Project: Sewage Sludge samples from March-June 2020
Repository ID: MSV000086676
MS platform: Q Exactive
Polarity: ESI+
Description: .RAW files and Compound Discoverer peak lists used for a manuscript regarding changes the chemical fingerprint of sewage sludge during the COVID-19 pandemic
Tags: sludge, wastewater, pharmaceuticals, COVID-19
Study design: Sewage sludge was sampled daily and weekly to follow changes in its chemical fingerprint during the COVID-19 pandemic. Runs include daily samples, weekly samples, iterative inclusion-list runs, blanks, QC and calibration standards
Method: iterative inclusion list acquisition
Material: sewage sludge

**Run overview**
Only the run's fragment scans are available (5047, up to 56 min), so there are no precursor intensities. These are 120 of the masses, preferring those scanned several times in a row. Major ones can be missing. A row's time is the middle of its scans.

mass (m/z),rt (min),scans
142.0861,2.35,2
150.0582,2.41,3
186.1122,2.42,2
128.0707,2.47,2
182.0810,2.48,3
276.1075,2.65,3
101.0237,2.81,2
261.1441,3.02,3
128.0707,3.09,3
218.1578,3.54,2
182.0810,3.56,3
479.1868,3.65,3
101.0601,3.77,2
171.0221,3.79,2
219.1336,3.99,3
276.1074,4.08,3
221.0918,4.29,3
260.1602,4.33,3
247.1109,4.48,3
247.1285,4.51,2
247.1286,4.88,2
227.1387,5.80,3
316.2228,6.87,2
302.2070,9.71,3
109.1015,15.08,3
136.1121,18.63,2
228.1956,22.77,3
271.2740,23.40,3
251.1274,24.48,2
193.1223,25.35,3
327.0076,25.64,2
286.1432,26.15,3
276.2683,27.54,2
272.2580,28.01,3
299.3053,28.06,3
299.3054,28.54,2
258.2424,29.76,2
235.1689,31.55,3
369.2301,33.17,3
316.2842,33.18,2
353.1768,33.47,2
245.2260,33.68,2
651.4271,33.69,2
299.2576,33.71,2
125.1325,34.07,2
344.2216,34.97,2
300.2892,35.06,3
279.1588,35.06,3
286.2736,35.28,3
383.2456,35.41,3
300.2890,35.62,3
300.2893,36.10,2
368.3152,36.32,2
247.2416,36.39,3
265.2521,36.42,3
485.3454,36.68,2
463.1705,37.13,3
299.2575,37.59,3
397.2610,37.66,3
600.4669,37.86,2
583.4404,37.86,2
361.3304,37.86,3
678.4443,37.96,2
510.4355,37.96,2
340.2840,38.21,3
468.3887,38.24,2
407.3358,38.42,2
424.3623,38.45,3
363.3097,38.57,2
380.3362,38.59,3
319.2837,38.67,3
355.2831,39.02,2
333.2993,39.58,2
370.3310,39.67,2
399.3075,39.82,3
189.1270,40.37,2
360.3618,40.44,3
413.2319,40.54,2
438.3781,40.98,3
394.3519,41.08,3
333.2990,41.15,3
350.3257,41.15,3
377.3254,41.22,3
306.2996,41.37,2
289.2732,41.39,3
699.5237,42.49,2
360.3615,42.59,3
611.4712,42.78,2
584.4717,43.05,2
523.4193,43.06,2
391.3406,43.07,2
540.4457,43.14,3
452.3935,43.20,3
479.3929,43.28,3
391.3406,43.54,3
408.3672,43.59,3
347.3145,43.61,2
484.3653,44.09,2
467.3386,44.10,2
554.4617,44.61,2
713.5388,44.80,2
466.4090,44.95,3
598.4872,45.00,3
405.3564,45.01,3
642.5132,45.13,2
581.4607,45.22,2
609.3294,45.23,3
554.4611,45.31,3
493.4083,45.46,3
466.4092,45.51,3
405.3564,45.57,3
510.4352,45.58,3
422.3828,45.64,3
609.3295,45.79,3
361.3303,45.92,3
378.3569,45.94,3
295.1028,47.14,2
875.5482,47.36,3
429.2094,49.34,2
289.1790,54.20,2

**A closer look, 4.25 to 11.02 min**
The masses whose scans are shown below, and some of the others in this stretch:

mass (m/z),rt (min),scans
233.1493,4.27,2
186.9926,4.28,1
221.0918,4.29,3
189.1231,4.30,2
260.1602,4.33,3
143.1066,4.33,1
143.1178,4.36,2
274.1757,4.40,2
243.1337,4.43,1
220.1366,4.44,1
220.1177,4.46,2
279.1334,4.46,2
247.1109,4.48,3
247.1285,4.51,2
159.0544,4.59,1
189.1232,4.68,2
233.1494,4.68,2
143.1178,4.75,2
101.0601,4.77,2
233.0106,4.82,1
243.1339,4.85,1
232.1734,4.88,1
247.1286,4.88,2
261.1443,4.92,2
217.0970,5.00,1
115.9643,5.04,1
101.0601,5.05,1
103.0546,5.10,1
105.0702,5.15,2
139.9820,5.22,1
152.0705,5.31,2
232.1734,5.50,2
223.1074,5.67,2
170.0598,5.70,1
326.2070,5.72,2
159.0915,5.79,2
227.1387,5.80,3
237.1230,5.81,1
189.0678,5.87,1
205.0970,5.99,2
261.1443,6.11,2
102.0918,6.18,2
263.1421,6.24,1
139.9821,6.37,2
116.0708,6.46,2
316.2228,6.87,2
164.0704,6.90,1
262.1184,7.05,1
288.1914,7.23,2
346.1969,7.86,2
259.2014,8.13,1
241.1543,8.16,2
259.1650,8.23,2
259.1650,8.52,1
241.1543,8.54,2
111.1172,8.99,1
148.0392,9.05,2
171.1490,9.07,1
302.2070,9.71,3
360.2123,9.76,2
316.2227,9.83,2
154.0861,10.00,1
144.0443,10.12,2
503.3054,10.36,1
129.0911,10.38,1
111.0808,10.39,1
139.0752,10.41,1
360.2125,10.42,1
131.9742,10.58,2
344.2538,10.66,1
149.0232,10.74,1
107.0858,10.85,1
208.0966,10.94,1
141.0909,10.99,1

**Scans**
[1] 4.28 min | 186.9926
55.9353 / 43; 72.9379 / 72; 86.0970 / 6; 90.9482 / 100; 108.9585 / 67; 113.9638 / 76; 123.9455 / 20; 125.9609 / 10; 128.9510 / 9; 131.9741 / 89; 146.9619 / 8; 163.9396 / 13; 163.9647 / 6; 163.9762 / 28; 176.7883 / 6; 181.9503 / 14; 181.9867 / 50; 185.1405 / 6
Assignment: Reads as inorganic or metal-containing ion. Confidence 0.80.

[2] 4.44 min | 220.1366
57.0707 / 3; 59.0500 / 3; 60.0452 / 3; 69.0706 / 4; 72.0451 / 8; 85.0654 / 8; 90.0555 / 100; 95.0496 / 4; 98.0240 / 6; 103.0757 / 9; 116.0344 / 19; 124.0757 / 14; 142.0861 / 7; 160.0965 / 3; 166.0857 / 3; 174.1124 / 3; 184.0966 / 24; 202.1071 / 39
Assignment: Best ion formula, uncertain: C9H19N2O4+. What was isolated is the M+1 isotope of that ion. Confidence 0.67.

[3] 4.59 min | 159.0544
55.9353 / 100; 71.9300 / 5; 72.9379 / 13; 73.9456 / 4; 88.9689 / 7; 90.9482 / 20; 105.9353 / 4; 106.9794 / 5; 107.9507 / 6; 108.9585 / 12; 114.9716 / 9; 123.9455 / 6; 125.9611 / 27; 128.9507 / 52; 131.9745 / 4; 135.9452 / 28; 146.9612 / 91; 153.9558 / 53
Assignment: Reads as inorganic or metal-containing ion. Confidence 0.80.

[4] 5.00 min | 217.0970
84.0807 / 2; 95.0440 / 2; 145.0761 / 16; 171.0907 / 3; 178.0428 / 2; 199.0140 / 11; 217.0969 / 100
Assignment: Likely formula C12H12N2O2 ([M+H]+, ion C12H13N2O2+).

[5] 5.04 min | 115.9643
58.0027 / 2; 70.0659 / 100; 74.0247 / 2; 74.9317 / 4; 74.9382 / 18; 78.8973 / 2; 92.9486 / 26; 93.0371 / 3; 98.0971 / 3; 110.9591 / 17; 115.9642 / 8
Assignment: Reads as inorganic or metal-containing ion. Confidence 0.80.

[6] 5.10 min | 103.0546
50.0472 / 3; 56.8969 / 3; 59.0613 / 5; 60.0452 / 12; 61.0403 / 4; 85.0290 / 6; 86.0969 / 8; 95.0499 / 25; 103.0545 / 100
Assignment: Not annotated.

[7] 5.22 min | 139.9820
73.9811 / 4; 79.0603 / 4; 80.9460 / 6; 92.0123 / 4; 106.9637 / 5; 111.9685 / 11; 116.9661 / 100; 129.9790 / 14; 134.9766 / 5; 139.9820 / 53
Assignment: Reads as inorganic or metal-containing ion. Confidence 0.65.

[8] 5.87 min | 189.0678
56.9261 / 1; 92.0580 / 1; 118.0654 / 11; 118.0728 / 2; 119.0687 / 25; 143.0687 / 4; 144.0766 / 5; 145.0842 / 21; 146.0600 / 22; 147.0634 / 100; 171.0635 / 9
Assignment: Fragments with one fitting formula: 118.0654 C8H8N+.

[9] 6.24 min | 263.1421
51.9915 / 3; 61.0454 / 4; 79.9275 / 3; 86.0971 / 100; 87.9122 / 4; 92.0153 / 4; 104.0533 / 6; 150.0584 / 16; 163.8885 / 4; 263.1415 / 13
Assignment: Likely formula C11H22N2O3S ([M+H]+, ion C11H23N2O3S+). Confidence 0.88. Likely class: Carboxylic acids and derivatives.
Peaks:
263.1415 C11H23N2O3S+ precursor
150.0584 C5H12NO2S+
104.0533 C4H10NS+
86.0971 C5H12N+
Chance of each structure for C11H22N2O3S [M+H]+:
0.17 Leu-met, CSCCC(NC(=O)C(N)CC(C)C)C(=O)O
0.07 H-Ile-Met-OH, CCC(C)C(N)C(=O)NC(CCSC)C(=O)O
0.76 something else

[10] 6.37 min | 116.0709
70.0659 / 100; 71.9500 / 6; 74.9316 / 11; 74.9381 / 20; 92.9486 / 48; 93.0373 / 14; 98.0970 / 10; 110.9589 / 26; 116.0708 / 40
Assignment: Proline, O=C(O)C1CCCN1; C5H9NO2, [M+H]+. No standard was run.

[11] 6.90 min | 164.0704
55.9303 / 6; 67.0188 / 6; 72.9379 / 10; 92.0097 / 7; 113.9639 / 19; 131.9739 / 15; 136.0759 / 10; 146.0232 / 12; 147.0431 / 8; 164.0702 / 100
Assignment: Likely formula C9H9NO2 ([M+H]+, ion C9H10NO2+).

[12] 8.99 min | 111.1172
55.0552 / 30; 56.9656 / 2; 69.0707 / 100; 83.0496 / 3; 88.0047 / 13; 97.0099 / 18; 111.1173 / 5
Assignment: Neutral losses: C3H6 to 69.0707, C4H8 to 55.0552.

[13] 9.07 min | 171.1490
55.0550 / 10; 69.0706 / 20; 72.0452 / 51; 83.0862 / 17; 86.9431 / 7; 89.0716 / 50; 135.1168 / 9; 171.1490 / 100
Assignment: Likely formula C9H18N2O ([M+H]+, ion C9H19N2O+). Confidence 0.91.
Peaks:
171.1490 C9H19N2O+ precursor
89.0716 C3H9N2O+
83.0862 C6H11+
72.0452 C3H6NO+
69.0706 C5H9+
55.0550 C4H7+
Chance of each structure for C9H18N2O [M+H]+:
0.49 3-Cyclohexyl-1,1-dimethylurea, CN(C)C(=O)NC1CCCCC1
0.51 something else

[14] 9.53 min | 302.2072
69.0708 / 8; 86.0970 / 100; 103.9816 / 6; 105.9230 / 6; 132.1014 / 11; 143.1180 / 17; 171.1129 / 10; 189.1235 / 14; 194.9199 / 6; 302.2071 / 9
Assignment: Likely formula C14H27N3O4 ([M+H]+, ion C14H28N3O4+). Confidence 0.96.
Peaks:
302.2071 C14H28N3O4+ precursor
189.1235 C8H17N2O3+
171.1129 C8H15N2O2+
143.1180 C7H15N2O+
132.1014 C6H14NO2+
86.0970 C5H12N+
69.0708 C5H9+
Chance of each structure for C14H27N3O4 [M+H]+:
0.13 CC(C)CC(N)C(=O)NCC(=O)NC(CC(C)C)C(=O)O
0.08 Leu-Gly-Ile, CCC(C)C(NC(=O)CNC(=O)C(N)CC(C)C)C(=O)O
0.07 Ile-Gly-Leu, CCC(C)C(N)C(=O)NCC(=O)NC(CC(C)C)C(=O)O
0.05 Ile-Gly-Ile, CCC(C)C(N)C(=O)NCC(=O)NC(C(=O)O)C(C)CC
0.67 something else

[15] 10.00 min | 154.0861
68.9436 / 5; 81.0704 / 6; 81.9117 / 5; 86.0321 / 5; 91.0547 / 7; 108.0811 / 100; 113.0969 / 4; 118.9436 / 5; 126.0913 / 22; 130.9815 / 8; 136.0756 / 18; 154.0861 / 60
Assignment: The ion is C8H12NO2+. Confidence 1.00.
Peaks:
154.0861 C8H12NO2+ precursor
136.0756 C8H10NO+
126.0913 C7H12NO+
108.0811 C7H10N+
91.0547 C7H7+
81.0704 C6H9+

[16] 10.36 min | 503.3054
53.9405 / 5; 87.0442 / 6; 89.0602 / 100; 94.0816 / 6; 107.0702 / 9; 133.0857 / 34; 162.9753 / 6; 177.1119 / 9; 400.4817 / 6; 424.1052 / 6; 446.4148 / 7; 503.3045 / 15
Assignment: undecaethylene glycol, OCCOCCOCCOCCOCCOCCOCCOCCOCCOCCOCCO; C22H46O12, [M+H]+. No standard was run. Confidence 0.92.
Peaks:
503.3045 C22H47O12+ precursor
177.1119 C8H17O4+ from *CCOCCOCCOCCO
133.0857 C6H13O3+ from *CCOCCOCCO
107.0702 C4H11O3+ from *OCCOCCO
89.0602 C4H9O2+ from *CCOCCO
87.0442 C4H7O2+
Chance of each structure for C22H46O12 [M+H]+:
0.92 undecaethylene glycol, OCCOCCOCCOCCOCCOCCOCCOCCOCCOCCOCCO
0.08 something else

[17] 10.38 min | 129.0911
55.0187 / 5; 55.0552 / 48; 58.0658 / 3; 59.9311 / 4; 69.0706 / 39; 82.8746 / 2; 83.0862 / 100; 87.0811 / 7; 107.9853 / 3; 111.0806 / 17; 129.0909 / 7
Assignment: Likely formula C7H12O2 ([M+H]+, ion C7H13O2+). Confidence 0.94. Likely class: Lactones.
Peaks:
129.0909 C7H13O2+ precursor
111.0806 C7H11O+
87.0811 C5H11O+
83.0862 C6H11+
69.0706 C5H9+
55.0552 C4H7+
55.0187 C3H3O+
Chance of each structure for C7H12O2 [M+H]+:
0.04 CCC1CCCC(=O)O1
0.04 4-butan-2-yloxetan-2-one, CCC(C)C1CC(=O)O1
0.04 CC1CCC(=O)OC1C
0.88 something else

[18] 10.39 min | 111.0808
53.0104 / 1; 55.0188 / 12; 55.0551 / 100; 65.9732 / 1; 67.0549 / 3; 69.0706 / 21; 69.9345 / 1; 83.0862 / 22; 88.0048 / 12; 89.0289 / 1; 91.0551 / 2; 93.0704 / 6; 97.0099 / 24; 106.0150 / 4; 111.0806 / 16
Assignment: Comes out with scan 17, and the two masses fit one molecule, C7H12O2, as [M+H]+ there and [M+H-H2O]+ here. So this ion is probably C7H11O+.
Peaks:
111.0806 C7H11O+ precursor
93.0704 C7H9+
83.0862 C6H11+
69.0706 C5H9+
55.0551 C4H7+
55.0188 C3H3O+
Chance of each structure for C7H12O2 [M+H-H2O]+:
0.13 2-heptenoic acid, CCCCC=CC(=O)O
0.06 5-propyloxolan-2-one, CCCC1CCC(=O)O1
0.81 something else

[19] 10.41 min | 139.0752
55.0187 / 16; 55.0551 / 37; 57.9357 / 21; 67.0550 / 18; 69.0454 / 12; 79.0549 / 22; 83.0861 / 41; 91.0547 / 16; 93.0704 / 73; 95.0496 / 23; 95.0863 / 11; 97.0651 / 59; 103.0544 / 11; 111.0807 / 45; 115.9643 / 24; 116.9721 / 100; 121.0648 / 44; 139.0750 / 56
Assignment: The ion is C8H11O2+. Confidence 1.00.
Peaks:
139.0750 C8H11O2+ precursor
121.0648 C8H9O+
111.0807 C7H11O+
103.0544 C8H7+
97.0651 C6H9O+
95.0863 C7H11+
95.0496 C6H7O+
93.0704 C7H9+
91.0547 C7H7+
83.0861 C6H11+
79.0549 C6H7+
67.0550 C5H7+
55.0551 C4H7+
55.0187 C3H3O+

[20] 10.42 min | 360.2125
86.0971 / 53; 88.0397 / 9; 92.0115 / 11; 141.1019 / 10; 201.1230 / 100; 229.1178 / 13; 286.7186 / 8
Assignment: Likely formula C16H29N3O6 ([M+H]+, ion C16H30N3O6+). Confidence 0.98.
Peaks:
201.1230 C9H17N2O3+
141.1019 C7H13N2O+
88.0397 C3H6NO2+
86.0971 C5H12N+

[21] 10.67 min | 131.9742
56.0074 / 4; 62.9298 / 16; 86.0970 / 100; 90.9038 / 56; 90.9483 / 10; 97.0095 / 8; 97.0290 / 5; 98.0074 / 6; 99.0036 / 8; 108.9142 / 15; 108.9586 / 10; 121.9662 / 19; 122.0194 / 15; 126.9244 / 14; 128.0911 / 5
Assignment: Unassigned.

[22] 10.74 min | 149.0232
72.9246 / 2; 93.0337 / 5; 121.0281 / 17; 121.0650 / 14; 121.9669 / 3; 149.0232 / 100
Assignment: The ion is C8H5O3+. Confidence 1.00.
Peaks:
149.0232 C8H5O3+ precursor
121.0281 C7H5O2+
93.0337 C6H5O+

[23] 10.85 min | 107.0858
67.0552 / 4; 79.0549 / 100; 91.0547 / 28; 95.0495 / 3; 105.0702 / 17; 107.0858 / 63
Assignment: The ion is C8H11+. Confidence 1.00.
Peaks:
107.0858 C8H11+ precursor
91.0547 C7H7+
79.0549 C6H7+
67.0552 C5H7+

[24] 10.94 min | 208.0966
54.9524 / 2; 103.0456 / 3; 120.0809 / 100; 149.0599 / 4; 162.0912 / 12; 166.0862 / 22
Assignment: N-acetylphenylalanine, CC(=O)NC(Cc1ccccc1)C(=O)O; C11H13NO3, [M+H]+. No standard was run. Confidence 0.92. Likely class: Carboxylic acids and derivatives.
Peaks:
166.0862 C9H12NO2+
162.0912 C10H12NO+
120.0809 C8H10N+ phenylalanine immonium
Chance of each structure for C11H13NO3 [M+H]+:
0.92 N-acetylphenylalanine, CC(=O)NC(Cc1ccccc1)C(=O)O
0.08 something else

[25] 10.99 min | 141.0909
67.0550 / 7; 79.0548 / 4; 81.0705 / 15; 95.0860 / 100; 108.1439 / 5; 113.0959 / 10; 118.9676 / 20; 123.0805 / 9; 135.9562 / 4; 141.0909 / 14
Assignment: The ion is C8H13O2+. Confidence 1.00.
Peaks:
141.0909 C8H13O2+ precursor
123.0805 C8H11O+
113.0959 C7H13O+
95.0860 C7H11+
81.0705 C6H9+
67.0550 C5H7+
Chance of each structure:
0.09 5-Oxooctanoic acid, CCCC(=O)CCCC(=O)O as [M+H-H2O]+
0.04 4-methyl-5-propyl-3H-furan-2-one, CCCC1=C(C)CC(=O)O1 as [M+H]+
0.04 2,2,4,4-Tetramethylcyclobutanedione, CC1(C)C(=O)C(C)(C)C1=O as [M+H]+
0.83 something else

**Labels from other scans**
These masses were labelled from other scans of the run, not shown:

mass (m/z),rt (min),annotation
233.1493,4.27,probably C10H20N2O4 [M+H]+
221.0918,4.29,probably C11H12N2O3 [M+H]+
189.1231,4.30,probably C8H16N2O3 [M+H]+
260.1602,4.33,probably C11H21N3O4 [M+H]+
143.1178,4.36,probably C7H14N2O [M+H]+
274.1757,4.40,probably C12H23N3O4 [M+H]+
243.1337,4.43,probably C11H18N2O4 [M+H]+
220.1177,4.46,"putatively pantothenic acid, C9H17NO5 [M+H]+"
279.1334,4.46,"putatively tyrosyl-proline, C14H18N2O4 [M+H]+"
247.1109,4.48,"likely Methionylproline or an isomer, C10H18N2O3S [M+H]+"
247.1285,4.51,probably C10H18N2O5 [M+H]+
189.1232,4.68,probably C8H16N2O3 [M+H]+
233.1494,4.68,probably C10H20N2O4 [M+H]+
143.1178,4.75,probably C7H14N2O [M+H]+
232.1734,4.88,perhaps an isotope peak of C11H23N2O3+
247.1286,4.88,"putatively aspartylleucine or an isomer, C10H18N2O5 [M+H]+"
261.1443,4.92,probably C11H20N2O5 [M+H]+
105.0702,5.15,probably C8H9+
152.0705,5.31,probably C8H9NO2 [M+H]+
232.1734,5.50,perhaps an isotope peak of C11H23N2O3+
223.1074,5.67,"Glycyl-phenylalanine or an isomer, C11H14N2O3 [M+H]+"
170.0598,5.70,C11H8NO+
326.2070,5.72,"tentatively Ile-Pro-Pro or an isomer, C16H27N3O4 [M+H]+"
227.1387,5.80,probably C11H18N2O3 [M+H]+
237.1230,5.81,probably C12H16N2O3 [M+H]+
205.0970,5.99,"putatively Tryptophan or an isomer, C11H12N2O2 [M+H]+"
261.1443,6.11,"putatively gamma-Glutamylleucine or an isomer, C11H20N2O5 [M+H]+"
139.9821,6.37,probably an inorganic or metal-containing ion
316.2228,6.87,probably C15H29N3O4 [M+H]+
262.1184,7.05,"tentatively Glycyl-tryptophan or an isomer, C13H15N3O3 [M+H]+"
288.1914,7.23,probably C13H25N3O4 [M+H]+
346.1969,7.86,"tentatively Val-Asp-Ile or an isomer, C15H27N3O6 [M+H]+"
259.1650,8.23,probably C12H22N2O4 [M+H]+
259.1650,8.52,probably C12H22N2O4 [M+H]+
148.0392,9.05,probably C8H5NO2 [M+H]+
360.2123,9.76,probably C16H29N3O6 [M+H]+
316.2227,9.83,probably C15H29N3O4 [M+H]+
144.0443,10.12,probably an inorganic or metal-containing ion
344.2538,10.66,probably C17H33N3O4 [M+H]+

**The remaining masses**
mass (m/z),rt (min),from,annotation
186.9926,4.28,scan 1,probably an inorganic or metal-containing ion
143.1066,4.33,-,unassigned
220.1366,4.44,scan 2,perhaps an isotope peak of C9H19N2O4+
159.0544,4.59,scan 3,probably an inorganic or metal-containing ion
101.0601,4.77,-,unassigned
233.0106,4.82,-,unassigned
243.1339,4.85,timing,probably [M+H-H2O]+ of the molecule that gives 261.1443 (C11H20N2O5)
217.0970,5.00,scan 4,probably C12H12N2O2 [M+H]+
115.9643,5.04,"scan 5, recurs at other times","probably an inorganic or metal-containing ion (perhaps background, or a peak's tail)"
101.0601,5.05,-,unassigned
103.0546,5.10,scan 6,unassigned
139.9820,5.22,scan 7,probably an inorganic or metal-containing ion
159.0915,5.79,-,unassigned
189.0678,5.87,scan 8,unassigned
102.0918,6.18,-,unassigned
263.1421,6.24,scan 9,probably C11H22N2O3S [M+H]+
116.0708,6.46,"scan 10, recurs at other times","likely Proline, C5H9NO2 [M+H]+ (perhaps background, or a peak's tail)"
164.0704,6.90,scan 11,probably C9H9NO2 [M+H]+
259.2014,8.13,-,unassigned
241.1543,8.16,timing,probably [M+H-H2O]+ of the molecule that gives 259.1650 (C12H22N2O4)
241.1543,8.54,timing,probably [M+H-H2O]+ of the molecule that gives 259.1650 (C12H22N2O4)
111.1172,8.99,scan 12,unassigned
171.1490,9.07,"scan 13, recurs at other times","probably C9H18N2O [M+H]+ (perhaps background, or a peak's tail)"
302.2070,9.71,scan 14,probably C14H27N3O4 [M+H]+
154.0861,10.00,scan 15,C8H12NO2+
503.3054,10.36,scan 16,"undecaethylene glycol, C22H46O12 [M+H]+, usually a lab contaminant"
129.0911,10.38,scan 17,probably C7H12O2 [M+H]+
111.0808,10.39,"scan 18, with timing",probably [M+H-H2O]+ of the molecule that gives 129.0911 (C7H12O2)
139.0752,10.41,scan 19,C8H11O2+
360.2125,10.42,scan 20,probably C16H29N3O6 [M+H]+
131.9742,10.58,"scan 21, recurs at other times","unassigned (perhaps background, or a peak's tail)"
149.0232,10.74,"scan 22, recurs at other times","C8H5O3+ (perhaps background, or a peak's tail)"
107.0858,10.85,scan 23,C8H11+
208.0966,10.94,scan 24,"N-acetylphenylalanine, C11H13NO3 [M+H]+"
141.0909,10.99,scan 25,C8H13O2+

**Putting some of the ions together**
- At 4.92 min, 2 masses probably come from one molecule, C11H20N2O5: 261.1443 [M+H]+ and 243.1339 [M+H-H2O]+.
- At 8.23 min, 2 masses probably come from one molecule, C12H22N2O4: 259.1650 [M+H]+ and 241.1543 [M+H-H2O]+.
- At 8.52 min, 2 masses probably come from one molecule, C12H22N2O4: 259.1650 [M+H]+ and 241.1543 [M+H-H2O]+.
- At 10.38 min, 2 masses probably come from one molecule, C7H12O2: 129.0911 [M+H]+ and 111.0808 [M+H-H2O]+.